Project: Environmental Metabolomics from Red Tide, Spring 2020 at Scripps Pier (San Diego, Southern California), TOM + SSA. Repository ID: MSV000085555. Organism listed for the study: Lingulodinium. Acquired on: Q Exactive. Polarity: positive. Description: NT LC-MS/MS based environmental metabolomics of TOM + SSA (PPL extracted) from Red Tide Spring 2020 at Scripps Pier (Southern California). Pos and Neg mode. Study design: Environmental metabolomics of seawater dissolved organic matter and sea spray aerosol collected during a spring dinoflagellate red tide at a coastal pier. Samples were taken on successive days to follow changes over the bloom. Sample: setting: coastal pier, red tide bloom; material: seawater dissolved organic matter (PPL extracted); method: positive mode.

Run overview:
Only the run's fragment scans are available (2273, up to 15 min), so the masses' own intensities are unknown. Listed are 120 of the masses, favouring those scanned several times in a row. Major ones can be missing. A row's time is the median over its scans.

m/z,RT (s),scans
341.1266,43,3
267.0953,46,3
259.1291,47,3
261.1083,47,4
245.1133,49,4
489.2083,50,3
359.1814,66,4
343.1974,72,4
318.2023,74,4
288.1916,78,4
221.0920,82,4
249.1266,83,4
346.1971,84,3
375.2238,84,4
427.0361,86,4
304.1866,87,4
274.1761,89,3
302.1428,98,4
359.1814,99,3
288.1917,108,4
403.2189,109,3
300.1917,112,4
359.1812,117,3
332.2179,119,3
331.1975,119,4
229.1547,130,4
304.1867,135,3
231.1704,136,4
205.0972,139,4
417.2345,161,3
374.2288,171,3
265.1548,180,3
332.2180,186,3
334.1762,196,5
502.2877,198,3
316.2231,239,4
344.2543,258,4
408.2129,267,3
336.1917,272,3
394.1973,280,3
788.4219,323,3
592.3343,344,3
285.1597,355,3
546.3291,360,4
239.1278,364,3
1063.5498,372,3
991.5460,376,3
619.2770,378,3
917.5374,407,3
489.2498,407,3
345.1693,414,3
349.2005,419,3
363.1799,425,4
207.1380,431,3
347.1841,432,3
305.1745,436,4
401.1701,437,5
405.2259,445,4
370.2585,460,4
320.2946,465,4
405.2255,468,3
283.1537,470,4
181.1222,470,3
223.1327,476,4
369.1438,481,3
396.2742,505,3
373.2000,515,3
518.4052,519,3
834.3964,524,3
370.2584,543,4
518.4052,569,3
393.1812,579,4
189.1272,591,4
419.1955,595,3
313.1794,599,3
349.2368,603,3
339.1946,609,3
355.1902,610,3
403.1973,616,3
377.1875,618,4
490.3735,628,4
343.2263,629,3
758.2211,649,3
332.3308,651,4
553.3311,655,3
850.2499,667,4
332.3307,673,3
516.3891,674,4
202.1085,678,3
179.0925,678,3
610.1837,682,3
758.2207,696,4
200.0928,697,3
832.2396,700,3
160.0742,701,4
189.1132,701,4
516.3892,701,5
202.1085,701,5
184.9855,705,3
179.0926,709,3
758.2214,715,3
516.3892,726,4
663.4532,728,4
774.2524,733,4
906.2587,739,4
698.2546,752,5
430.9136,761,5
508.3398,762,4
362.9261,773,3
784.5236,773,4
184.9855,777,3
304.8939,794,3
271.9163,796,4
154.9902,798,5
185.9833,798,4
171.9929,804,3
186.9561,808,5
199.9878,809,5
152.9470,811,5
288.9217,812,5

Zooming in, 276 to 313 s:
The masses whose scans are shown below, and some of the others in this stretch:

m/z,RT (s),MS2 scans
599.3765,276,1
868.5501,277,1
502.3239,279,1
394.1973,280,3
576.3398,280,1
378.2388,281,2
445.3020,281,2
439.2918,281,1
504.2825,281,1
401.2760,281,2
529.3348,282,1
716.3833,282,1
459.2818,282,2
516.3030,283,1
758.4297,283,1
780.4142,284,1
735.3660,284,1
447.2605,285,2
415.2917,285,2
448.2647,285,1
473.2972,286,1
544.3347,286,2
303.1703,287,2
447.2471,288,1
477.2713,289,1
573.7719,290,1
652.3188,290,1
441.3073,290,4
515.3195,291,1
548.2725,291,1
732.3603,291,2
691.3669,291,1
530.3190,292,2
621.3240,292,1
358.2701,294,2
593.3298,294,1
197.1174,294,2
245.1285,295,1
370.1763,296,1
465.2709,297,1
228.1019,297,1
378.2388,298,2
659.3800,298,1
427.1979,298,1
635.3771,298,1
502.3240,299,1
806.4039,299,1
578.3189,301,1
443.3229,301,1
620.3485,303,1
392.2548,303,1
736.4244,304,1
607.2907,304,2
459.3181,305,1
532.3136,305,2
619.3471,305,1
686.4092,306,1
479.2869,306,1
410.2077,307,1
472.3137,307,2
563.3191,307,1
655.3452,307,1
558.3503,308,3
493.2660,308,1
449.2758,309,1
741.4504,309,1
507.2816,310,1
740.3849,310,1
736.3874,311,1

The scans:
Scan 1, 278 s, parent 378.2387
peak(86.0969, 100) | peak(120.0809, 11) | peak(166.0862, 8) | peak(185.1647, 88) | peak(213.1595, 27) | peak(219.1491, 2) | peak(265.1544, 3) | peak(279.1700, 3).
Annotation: [M+H]+ of C20H31N3O4; a weak lead is Ile-Val-Phe, CCC(C)C(N)C(=O)NC(C(=O)NC(Cc1ccccc1)C(=O)O)C(C)C or something close to it. Confidence 0.52.
Ranked candidates for C20H31N3O4 [M+H]+: Ile-Val-Phe, CCC(C)C(N)C(=O)NC(C(=O)NC(Cc1ccccc1)C(=O)O)C(C)C, p=0.13 | Leu-Val-Phe, CC(C)CC(N)C(=O)NC(C(=O)NC(Cc1ccccc1)C(=O)O)C(C)C, p=0.10 | Val-Leu-Phe, CC(C)CC(NC(=O)C(N)C(C)C)C(=O)NC(Cc1ccccc1)C(=O)O, p=0.07 | Val-Ile-Phe, CCC(C)C(NC(=O)C(N)C(C)C)C(=O)NC(Cc1ccccc1)C(=O)O, p=0.06 | none of these, p=0.64
Annotated peaks: 86.0969 C5H12N+ | 166.0862 C9H12NO2+ | 185.1647 C10H21N2O+ | 213.1595 C11H21N2O2+

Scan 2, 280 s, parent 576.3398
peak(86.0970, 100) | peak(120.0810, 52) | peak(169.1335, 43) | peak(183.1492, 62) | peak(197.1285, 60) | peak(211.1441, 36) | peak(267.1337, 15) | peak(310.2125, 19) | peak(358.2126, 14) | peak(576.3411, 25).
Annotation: By mass alone: 169.1335 C9H17N2O+, 86.0970 C5H12N+.

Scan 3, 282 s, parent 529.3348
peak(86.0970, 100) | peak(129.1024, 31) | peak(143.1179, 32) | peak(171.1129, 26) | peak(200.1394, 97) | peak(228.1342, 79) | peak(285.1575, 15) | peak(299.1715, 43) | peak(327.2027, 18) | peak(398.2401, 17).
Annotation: Ion formula probably C24H45N6O7+. This spectrum alone may not be enough to confirm it. Confidence 0.64.
Annotated peaks: 86.0970 C5H12N+ | 143.1179 C7H15N2O+ | 171.1129 C8H15N2O2+ | 200.1394 C9H18N3O2+ | 228.1342 C10H18N3O3+ | 285.1575 C14H23NO5+• | 299.1715 C13H23N4O4+ | 327.2027 C15H27N4O4+ | 398.2401 C18H32N5O5+

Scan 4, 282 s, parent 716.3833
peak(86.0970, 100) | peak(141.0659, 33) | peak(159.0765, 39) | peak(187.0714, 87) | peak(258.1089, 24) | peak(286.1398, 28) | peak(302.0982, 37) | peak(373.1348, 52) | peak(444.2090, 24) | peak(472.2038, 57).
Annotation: By mass alone: 159.0765 C6H11N2O3+, 141.0659 C6H9N2O2+, 86.0970 C5H12N+.

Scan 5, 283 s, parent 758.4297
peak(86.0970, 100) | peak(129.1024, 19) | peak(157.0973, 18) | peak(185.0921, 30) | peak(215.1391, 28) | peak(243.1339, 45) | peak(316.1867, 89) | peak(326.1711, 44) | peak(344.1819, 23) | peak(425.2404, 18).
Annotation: C34H60N7O12+; most likely C34H59N7O12 as [M+H]+. No structure assigned. A better scan would help confirm this. Confidence 0.77.
Annotated peaks: 86.0970 C5H12N+ | 157.0973 C7H13N2O2+ | 185.0921 C8H13N2O3+ | 215.1391 C10H19N2O3+ | 243.1339 C11H19N2O4+ | 316.1867 C14H26N3O5+ | 326.1711 C15H24N3O5+ | 344.1819 C15H26N3O6+

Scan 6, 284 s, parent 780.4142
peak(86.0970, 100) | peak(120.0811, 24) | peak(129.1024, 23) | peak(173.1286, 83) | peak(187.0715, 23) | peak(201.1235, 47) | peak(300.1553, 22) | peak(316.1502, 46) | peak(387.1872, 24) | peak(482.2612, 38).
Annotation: Comes out with scan 5, and together they fit one molecule, C34H59N7O12, as [M+H]+ there and [M+Na]+ here. From this scan alone: By mass alone: 173.1286 C8H17N2O2+, 86.0970 C5H12N+.

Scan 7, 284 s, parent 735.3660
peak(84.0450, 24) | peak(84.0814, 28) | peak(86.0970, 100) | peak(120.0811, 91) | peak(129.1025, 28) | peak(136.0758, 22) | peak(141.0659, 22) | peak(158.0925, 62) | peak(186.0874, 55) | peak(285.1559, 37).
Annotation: By mass alone: 158.0925 C6H12N3O2+, 141.0659 C6H9N2O2+, 136.0758 C8H10NO+, 86.0970 C5H12N+, 84.0814 C5H10N+, 84.0450 C4H6NO+.

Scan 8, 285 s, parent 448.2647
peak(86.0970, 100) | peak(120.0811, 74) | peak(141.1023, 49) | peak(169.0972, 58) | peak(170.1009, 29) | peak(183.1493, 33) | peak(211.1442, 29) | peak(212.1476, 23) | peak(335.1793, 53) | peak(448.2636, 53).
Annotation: Ion formula probably C23H35N4O5+. The selected precursor is its M+1 isotope peak. Confidence 0.59.

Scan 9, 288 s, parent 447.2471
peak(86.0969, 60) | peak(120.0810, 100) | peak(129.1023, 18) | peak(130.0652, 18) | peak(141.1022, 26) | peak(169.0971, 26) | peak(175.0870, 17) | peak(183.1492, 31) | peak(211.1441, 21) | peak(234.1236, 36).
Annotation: By mass alone: 169.0971 C8H13N2O2+, 141.1022 C7H13N2O+, 130.0652 C9H8N+, 86.0969 C5H12N+.

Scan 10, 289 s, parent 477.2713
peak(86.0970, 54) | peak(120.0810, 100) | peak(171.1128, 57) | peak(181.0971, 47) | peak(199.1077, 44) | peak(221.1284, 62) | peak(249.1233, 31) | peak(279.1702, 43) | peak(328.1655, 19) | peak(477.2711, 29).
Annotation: By mass alone: 171.1128 C8H15N2O2+, 86.0970 C5H12N+. Candidate ion formulas, none certain: C24H37N4O6+, score 0.11.

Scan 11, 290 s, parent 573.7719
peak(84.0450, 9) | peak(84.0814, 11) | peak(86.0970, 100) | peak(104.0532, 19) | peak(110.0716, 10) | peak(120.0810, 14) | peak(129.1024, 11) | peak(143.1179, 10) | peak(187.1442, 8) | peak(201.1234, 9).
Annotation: By mass alone: 143.1179 C7H15N2O+, 110.0716 C5H8N3+, 86.0970 C5H12N+, 84.0814 C5H10N+, 84.0450 C4H6NO+.

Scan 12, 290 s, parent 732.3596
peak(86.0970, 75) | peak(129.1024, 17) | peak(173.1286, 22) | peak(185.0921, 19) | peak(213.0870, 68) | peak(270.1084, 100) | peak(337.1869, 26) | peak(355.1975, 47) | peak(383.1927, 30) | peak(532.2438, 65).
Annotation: By mass alone: 173.1286 C8H17N2O2+, 86.0970 C5H12N+.

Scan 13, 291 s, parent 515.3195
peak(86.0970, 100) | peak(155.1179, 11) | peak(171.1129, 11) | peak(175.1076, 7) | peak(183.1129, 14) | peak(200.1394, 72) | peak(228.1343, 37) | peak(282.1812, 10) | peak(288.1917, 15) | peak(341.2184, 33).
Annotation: By mass alone: 171.1129 C8H15N2O2+, 155.1179 C8H15N2O+, 86.0970 C5H12N+.

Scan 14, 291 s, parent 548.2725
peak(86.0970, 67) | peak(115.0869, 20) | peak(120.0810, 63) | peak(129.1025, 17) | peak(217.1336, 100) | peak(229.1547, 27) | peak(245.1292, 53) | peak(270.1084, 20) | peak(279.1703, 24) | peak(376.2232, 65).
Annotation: Ion formula probably C26H38N5O8+. Confidence 0.68.
Annotated peaks: 86.0970 C5H12N+ | 115.0869 C5H11N2O+ | 217.1336 C13H17N2O+ | 229.1547 C11H21N2O3+ | 245.1292 C14H17N2O2+ | 270.1084 C11H16N3O5+ | 279.1703 C15H23N2O3+ | 376.2232 C20H30N3O4+

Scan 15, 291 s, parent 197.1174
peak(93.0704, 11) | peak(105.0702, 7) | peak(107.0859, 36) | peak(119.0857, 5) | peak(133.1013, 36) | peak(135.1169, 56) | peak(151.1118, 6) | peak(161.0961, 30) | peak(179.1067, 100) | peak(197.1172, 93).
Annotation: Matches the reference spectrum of Loliolide. Formula C11H16O3, ion [M+H]+, structure CC1(C)CC(O)CC2(C)OC(=O)C=C12.
Annotated peaks: 93.0704 C7H9+ | 105.0702 C8H9+ loss of C3H8O3 | 107.0859 C8H11+ loss of C3H6O3 | 119.0857 C9H11+ loss of C2H6O3 | 133.1013 C10H13+ loss of CH2O2 + H2O | 135.1169 C10H15+ loss of CH2O3 | 151.1118 C10H15O+ loss of CH2O2 | 161.0961 C11H13O+ loss of 2 H2O | 179.1067 C11H15O2+ loss of H2O | 197.1172 C11H17O3+ (precursor)

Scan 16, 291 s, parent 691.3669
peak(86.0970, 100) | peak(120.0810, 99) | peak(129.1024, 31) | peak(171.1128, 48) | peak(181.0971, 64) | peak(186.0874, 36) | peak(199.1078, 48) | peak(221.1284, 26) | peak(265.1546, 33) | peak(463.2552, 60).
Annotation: Ion formula probably C33H51N6O10+. This spectrum alone may not be enough to confirm it. Confidence 0.57.
Annotated peaks: 86.0970 C5H12N+ | 171.1128 C8H15N2O2+ | 181.0971 C9H13N2O2+ | 186.0874 C7H12N3O3+ | 199.1078 C9H15N2O3+ | 221.1284 C12H17N2O2+ | 265.1546 C14H21N2O3+

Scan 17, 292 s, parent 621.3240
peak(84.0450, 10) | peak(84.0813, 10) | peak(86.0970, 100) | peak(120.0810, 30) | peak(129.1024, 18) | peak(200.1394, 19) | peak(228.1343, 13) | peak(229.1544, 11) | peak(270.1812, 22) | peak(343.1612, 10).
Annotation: By mass alone: 86.0970 C5H12N+, 84.0813 C5H10N+, 84.0450 C4H6NO+.

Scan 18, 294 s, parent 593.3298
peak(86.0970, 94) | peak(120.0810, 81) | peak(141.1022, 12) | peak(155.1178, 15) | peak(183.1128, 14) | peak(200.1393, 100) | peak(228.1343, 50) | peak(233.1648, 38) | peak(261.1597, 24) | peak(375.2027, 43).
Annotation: By mass alone: 155.1178 C8H15N2O+, 141.1022 C7H13N2O+, 86.0970 C5H12N+.

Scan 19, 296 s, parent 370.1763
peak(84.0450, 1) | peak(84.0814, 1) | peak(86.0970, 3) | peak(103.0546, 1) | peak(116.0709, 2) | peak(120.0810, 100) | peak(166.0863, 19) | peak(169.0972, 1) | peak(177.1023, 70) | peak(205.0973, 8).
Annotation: [M+H]+ of C20H23N3O4; a weak lead is Gly-Phe-Phe, NCC(=O)NC(Cc1ccccc1)C(=O)NC(Cc1ccccc1)C(=O)O or something close to it. Confidence 0.64.
Annotated peaks: 166.0863 C9H12NO2+ | 177.1023 C10H13N2O+ | 205.0973 C11H13N2O2+

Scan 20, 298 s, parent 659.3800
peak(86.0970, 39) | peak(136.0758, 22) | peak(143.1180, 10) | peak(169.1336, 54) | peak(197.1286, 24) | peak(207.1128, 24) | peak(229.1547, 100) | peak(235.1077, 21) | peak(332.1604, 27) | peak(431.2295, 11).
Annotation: By mass alone: 169.1336 C9H17N2O+, 143.1180 C7H15N2O+, 136.0758 C8H10NO+, 86.0970 C5H12N+.

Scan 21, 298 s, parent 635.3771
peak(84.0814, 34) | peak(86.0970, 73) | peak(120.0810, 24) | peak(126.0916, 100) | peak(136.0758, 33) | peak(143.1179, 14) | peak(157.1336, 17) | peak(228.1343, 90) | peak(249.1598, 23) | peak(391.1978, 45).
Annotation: By mass alone: 157.1336 C8H17N2O+, 143.1179 C7H15N2O+, 136.0758 C8H10NO+, 126.0916 C7H12NO+, 86.0970 C5H12N+, 84.0814 C5H10N+.

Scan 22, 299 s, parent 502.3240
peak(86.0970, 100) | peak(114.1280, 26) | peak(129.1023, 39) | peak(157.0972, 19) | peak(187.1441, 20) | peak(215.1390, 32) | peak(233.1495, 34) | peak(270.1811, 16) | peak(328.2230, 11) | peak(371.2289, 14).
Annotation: C23H44N5O7+; most likely C23H43N5O7 as [M+H]+. No structure assigned. Confidence 0.93. Likely class: Carboxylic acids and derivatives.
Annotated peaks: 86.0970 C5H12N+ | 114.1280 C7H16N+ | 157.0972 C7H13N2O2+ | 187.1441 C9H19N2O2+ | 215.1390 C10H19N2O3+ | 233.1495 C10H21N2O4+ | 270.1811 C13H24N3O3+ | 328.2230 C16H30N3O4+ | 371.2289 C17H31N4O5+

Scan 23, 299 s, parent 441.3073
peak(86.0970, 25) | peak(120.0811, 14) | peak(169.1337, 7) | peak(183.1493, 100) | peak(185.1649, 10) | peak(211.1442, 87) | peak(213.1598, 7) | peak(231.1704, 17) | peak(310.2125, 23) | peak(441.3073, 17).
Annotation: C22H41N4O5+; most likely C22H40N4O5 as [M+H]+. No structure assigned. Confidence 0.97.
Annotated peaks: 86.0970 C5H12N+ | 169.1337 C9H17N2O+ | 183.1493 C10H19N2O+ | 185.1649 C10H21N2O+ | 211.1442 C11H19N2O2+ | 213.1598 C11H21N2O2+ | 231.1704 C11H23N2O3+ | 310.2125 C16H28N3O3+ | 441.3073 C22H41N4O5+ (precursor)

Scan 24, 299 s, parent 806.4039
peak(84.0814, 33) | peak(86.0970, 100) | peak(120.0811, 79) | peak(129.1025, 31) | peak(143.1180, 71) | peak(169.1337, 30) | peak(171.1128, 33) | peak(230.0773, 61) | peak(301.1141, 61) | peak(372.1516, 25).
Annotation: By mass alone: 171.1128 C8H15N2O2+, 169.1337 C9H17N2O+, 143.1180 C7H15N2O+, 86.0970 C5H12N+, 84.0814 C5H10N+.

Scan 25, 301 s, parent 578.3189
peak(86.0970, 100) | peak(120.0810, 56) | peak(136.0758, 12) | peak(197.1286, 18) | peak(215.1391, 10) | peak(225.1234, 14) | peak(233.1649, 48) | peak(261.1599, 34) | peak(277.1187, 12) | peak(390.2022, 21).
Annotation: C28H44N5O8+; most likely C28H43N5O8 as [M+H]+. No structure assigned. Confidence 0.98.
Annotated peaks: 86.0970 C5H12N+ | 136.0758 C8H10NO+ | 197.1286 C10H17N2O2+ | 215.1391 C10H19N2O3+ | 225.1234 C11H17N2O3+ | 233.1649 C14H21N2O+ | 261.1599 C15H21N2O2+ | 277.1187 C14H17N2O4+ | 390.2022 C20H28N3O5+

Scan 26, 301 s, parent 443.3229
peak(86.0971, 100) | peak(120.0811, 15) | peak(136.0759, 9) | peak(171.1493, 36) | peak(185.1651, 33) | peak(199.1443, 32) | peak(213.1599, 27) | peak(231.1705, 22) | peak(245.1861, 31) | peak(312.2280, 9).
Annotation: C22H43N4O5+; most likely C22H42N4O5 as [M+H]+. No structure assigned. Confidence 0.98.
Annotated peaks: 86.0971 C5H12N+ | 136.0759 C8H10NO+ | 171.1493 C9H19N2O+ | 185.1651 C10H21N2O+ | 199.1443 C10H19N2O2+ | 213.1599 C11H21N2O2+ | 231.1705 C11H23N2O3+ | 245.1861 C12H25N2O3+ | 312.2280 C16H30N3O3+

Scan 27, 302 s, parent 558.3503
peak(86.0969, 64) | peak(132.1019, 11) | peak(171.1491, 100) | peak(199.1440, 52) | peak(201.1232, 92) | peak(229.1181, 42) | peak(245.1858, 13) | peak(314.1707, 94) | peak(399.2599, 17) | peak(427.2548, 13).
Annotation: C26H48N5O8+; most likely C26H47N5O8 as [M+H]+. No structure assigned. Confidence 0.97.
Annotated peaks: 86.0969 C5H12N+ | 132.1019 C6H14NO2+ | 171.1491 C9H19N2O+ | 199.1440 C10H19N2O2+ | 201.1232 C9H17N2O3+ | 229.1181 C10H17N2O4+ | 245.1858 C12H25N2O3+ | 314.1707 C14H24N3O5+ | 399.2599 C19H35N4O5+ | 427.2548 C20H35N4O6+

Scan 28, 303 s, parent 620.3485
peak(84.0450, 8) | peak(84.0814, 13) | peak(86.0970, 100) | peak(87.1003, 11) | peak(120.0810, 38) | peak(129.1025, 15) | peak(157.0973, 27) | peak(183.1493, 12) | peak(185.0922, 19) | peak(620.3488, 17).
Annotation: C30H47N6O8+; most likely C30H46N6O8 as [M+H]+. No structure assigned. The selected precursor is its M+1 isotope peak. Confidence 0.81.

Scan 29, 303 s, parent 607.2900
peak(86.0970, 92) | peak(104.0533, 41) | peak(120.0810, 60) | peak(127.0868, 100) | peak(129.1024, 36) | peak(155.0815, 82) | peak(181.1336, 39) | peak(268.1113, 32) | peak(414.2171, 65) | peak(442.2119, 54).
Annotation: C28H43N6O7S+; most likely C28H42N6O7S as [M+H]+. No structure assigned. Confidence 0.80.
Annotated peaks: 86.0970 C5H12N+ | 104.0533 C4H10NS+ | 127.0868 C6H11N2O+ | 155.0815 C7H11N2O2+ | 181.1336 C10H17N2O+ | 268.1113 C12H18N3O2S+

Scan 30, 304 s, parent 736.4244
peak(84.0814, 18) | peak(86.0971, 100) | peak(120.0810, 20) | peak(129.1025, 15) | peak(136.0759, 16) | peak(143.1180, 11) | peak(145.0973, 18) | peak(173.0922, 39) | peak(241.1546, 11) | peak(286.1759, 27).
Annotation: By mass alone: 173.0922 C7H13N2O3+, 145.0973 C6H13N2O2+, 143.1180 C7H15N2O+, 136.0759 C8H10NO+, 86.0971 C5H12N+, 84.0814 C5H10N+.

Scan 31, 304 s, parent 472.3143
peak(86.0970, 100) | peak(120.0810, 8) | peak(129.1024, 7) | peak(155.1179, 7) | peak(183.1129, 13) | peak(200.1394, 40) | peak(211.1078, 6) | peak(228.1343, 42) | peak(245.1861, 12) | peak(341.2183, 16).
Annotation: C22H42N5O6+; most likely C22H41N5O6 as [M+H]+. No structure assigned. Confidence 0.96.
Annotated peaks: 86.0970 C5H12N+ | 155.1179 C8H15N2O+ | 183.1129 C9H15N2O2+ | 200.1394 C9H18N3O2+ | 211.1078 C10H15N2O3+ | 228.1343 C10H18N3O3+ | 245.1861 C12H25N2O3+ | 341.2183 C16H29N4O4+

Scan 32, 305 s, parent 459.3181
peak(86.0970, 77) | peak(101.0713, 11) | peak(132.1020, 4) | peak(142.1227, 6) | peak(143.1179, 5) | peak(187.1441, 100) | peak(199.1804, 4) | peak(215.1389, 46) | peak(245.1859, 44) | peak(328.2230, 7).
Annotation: C22H43N4O6+; most likely C22H42N4O6 as [M+H]+. No structure assigned. Confidence 1.00.
Annotated peaks: 86.0970 C5H12N+ | 101.0713 C4H9N2O+ | 142.1227 C8H16NO+ | 143.1179 C7H15N2O+ | 187.1441 C9H19N2O2+ | 199.1804 C11H23N2O+ | 215.1389 C10H19N2O3+ | 245.1859 C12H25N2O3+ | 328.2230 C16H30N3O4+

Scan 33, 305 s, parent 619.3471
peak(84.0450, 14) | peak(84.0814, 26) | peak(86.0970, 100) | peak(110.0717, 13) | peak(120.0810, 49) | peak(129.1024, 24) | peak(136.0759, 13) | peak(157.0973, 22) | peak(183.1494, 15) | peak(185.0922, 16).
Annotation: C30H47N6O8+; most likely C30H46N6O8 as [M+H]+. No structure assigned. Confidence 0.90.
Annotated peaks: 84.0450 C4H6NO+ | 84.0814 C5H10N+ | 86.0970 C5H12N+ | 110.0717 C5H8N3+ | 136.0759 C8H10NO+ | 157.0973 C7H13N2O2+ | 183.1494 C10H19N2O+ | 185.0922 C8H13N2O3+

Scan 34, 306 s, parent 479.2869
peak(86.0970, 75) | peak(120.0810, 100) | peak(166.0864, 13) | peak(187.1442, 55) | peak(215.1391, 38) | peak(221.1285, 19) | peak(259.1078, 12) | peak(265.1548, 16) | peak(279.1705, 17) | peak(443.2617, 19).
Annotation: C24H39N4O6+; most likely C24H38N4O6 as [M+H]+. No structure assigned. Confidence 0.98.
Annotated peaks: 86.0970 C5H12N+ | 166.0864 C9H12NO2+ | 187.1442 C9H19N2O2+ | 215.1391 C10H19N2O3+ | 221.1285 C12H17N2O2+ | 259.1078 C14H15N2O3+ | 265.1548 C14H21N2O3+ | 279.1705 C15H23N2O3+

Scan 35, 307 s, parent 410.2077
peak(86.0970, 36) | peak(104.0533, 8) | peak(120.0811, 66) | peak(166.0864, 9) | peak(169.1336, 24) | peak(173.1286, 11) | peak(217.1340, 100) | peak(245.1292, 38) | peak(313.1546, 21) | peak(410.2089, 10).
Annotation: [M+H]+ of C23H27N3O4; a weak lead is Pro-Phe-Phe, O=C(O)C(Cc1ccccc1)NC(=O)C(Cc1ccccc1)NC(=O)C1CCCN1 or something close to it. Confidence 0.52. Likely class: Carboxylic acids and derivatives.
Annotated peaks: 86.0970 C5H12N+ | 166.0864 C9H12NO2+ | 169.1336 C9H17N2O+ | 173.1286 C8H17N2O2+ | 217.1340 C13H17N2O+ | 245.1292 C14H17N2O2+ | 313.1546 C18H21N2O3+ loss of C5H7NO | 410.2089 C23H28N3O4+ (precursor)

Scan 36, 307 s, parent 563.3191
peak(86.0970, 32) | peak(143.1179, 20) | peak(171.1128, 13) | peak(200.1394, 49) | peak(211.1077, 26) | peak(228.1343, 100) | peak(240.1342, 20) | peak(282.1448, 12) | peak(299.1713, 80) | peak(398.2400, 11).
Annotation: C27H43N6O7+; most likely C27H42N6O7 as [M+H]+. No structure assigned. Confidence 0.98.
Ranked candidates for C27H42N6O7 [M+H]+: CC(C)CC(NC(=O)C(N)CC(N)=O)C(=O)NC(C)C(=O)NC(C(=O)NC(Cc1ccccc1)C(=O)O)C(C)C (in silico), p=0.20 | none of these, p=0.80
Annotated peaks: 86.0970 C5H12N+ | 143.1179 C7H15N2O+ | 171.1128 C8H15N2O2+ | 200.1394 C9H18N3O2+ | 211.1077 C10H15N2O3+ | 228.1343 C10H18N3O3+ | 240.1342 C11H18N3O3+ | 282.1448 C13H20N3O4+ | 299.1713 C13H23N4O4+ | 398.2400 C18H32N5O5+

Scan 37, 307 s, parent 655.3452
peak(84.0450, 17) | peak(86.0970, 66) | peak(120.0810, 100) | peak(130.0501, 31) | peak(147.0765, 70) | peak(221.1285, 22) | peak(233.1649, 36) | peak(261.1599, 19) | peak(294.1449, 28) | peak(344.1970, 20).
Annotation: C33H47N6O8+; most likely C33H46N6O8 as [M+H]+. No structure assigned. Confidence 1.00. Likely class: Carboxylic acids and derivatives.
Annotated peaks: 84.0450 C4H6NO+ | 86.0970 C5H12N+ | 130.0501 C5H8NO3+ | 147.0765 C5H11N2O3+ | 221.1285 C12H17N2O2+ | 233.1649 C14H21N2O+ | 261.1599 C15H21N2O2+ | 294.1449 C14H20N3O4+ | 344.1970 C19H26N3O3+

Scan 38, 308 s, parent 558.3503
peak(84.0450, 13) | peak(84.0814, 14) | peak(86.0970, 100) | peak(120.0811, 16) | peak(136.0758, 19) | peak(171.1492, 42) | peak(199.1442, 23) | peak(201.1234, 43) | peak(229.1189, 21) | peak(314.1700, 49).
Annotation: C26H48N5O8+; most likely C26H47N5O8 as [M+H]+. No structure assigned. Confidence 0.97.
Annotated peaks: 84.0450 C4H6NO+ | 84.0814 C5H10N+ | 86.0970 C5H12N+ | 136.0758 C8H10NO+ | 171.1492 C9H19N2O+ | 199.1442 C10H19N2O2+ | 201.1234 C9H17N2O3+ | 229.1189 C10H17N2O4+

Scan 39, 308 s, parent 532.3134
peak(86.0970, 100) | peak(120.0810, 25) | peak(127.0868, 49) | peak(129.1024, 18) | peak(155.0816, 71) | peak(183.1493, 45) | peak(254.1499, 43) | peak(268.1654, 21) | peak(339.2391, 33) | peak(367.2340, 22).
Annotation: By mass alone: 155.0816 C7H11N2O2+, 127.0868 C6H11N2O+, 86.0970 C5H12N+.

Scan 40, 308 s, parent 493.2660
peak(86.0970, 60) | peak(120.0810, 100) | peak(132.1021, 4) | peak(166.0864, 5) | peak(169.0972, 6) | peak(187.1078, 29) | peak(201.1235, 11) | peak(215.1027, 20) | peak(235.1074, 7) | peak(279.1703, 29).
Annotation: C24H37N4O7+; most likely C24H36N4O7 as [M+H]+. No structure assigned. Confidence 0.94.
Annotated peaks: 86.0970 C5H12N+ | 132.1021 C6H14NO2+ | 166.0864 C9H12NO2+ | 169.0972 C8H13N2O2+ | 187.1078 C8H15N2O3+ | 201.1235 C9H17N2O3+ | 215.1027 C9H15N2O4+ | 235.1074 C12H15N2O3+ | 279.1703 C15H23N2O3+

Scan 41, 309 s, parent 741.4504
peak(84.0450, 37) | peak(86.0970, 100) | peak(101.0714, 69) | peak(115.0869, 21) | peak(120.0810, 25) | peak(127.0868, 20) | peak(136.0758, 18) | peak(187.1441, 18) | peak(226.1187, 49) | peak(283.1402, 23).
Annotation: By mass alone: 136.0758 C8H10NO+, 127.0868 C6H11N2O+, 115.0869 C5H11N2O+, 101.0714 C4H9N2O+, 86.0970 C5H12N+, 84.0450 C4H6NO+.

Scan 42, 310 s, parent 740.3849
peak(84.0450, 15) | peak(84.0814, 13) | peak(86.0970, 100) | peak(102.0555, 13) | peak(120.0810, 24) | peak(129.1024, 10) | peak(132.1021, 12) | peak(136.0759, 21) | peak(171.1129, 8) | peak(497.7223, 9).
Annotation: By mass alone: 171.1129 C8H15N2O2+, 136.0759 C8H10NO+, 132.1021 C6H14NO2+, 102.0555 C4H8NO2+, 86.0970 C5H12N+, 84.0814 C5H10N+, 84.0450 C4H6NO+.

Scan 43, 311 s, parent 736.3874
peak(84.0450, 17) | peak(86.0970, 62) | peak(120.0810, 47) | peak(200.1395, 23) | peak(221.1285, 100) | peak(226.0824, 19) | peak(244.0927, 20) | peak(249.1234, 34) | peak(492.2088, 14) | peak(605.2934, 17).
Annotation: By mass alone: 86.0970 C5H12N+, 84.0450 C4H6NO+.

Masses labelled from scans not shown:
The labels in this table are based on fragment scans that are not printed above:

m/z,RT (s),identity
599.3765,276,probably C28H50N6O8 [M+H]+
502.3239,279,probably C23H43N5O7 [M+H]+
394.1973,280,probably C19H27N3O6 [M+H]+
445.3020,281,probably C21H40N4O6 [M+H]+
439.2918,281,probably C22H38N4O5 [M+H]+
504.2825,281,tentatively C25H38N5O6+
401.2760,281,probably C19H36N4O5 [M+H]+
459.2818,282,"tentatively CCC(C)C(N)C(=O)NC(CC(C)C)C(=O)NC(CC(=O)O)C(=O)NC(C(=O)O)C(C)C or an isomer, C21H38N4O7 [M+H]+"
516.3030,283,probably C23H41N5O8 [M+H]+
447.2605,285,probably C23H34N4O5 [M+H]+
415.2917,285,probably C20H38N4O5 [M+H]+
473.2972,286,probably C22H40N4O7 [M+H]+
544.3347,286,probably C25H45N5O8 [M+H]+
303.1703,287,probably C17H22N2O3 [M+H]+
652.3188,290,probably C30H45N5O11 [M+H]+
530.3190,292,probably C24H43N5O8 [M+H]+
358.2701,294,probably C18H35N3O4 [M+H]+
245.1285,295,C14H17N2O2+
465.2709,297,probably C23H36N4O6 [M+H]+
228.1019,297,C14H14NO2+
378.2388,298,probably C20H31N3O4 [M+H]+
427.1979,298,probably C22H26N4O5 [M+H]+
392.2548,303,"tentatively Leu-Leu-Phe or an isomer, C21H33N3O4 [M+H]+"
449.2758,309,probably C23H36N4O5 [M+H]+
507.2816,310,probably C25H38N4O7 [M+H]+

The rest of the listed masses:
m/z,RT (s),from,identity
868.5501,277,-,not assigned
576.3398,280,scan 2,not assigned
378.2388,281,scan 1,"tentatively Ile-Val-Phe or an isomer, C20H31N3O4 [M+H]+"
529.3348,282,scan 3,tentatively C24H45N6O7+
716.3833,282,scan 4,not assigned
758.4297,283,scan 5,probably C34H59N7O12 [M+H]+
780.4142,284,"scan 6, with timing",probably [M+Na]+ of the molecule that gives 758.4297 (C34H59N7O12)
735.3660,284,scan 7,not assigned
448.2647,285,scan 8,perhaps an isotope peak of C23H35N4O5+
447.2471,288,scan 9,not assigned
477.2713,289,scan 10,not assigned
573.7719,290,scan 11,not assigned
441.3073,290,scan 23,probably C22H40N4O5 [M+H]+
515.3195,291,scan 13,not assigned
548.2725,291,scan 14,tentatively C26H38N5O8+
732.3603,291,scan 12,not assigned
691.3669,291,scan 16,tentatively C33H51N6O10+
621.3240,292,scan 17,not assigned
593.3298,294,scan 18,not assigned
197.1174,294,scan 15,"putatively Loliolide, C11H16O3 [M+H]+"
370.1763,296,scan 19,"tentatively Gly-Phe-Phe or an isomer, C20H23N3O4 [M+H]+"
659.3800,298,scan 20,not assigned
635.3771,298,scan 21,not assigned
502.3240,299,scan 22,probably C23H43N5O7 [M+H]+
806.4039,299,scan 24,not assigned
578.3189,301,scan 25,probably C28H43N5O8 [M+H]+
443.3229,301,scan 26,probably C22H42N4O5 [M+H]+
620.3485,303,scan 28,perhaps an isotope peak of C30H47N6O8+
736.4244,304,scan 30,not assigned
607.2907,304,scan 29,probably C28H42N6O7S [M+H]+
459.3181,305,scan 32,probably C22H42N4O6 [M+H]+
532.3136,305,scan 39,not assigned
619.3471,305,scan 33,probably C30H46N6O8 [M+H]+
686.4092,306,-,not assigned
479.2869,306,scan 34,probably C24H38N4O6 [M+H]+
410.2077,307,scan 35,"tentatively Pro-Phe-Phe or an isomer, C23H27N3O4 [M+H]+"
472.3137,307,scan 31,probably C22H41N5O6 [M+H]+
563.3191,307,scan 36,probably C27H42N6O7 [M+H]+
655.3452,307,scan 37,probably C33H46N6O8 [M+H]+
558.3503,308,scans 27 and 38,probably C26H47N5O8 [M+H]+
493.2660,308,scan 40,probably C24H36N4O7 [M+H]+
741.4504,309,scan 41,not assigned
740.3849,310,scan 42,not assigned
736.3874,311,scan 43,not assigned

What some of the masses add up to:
- At 283 s, 2 masses probably come from one molecule, C34H59N7O12: 758.4297 [M+H]+ and 780.4142 [M+Na]+.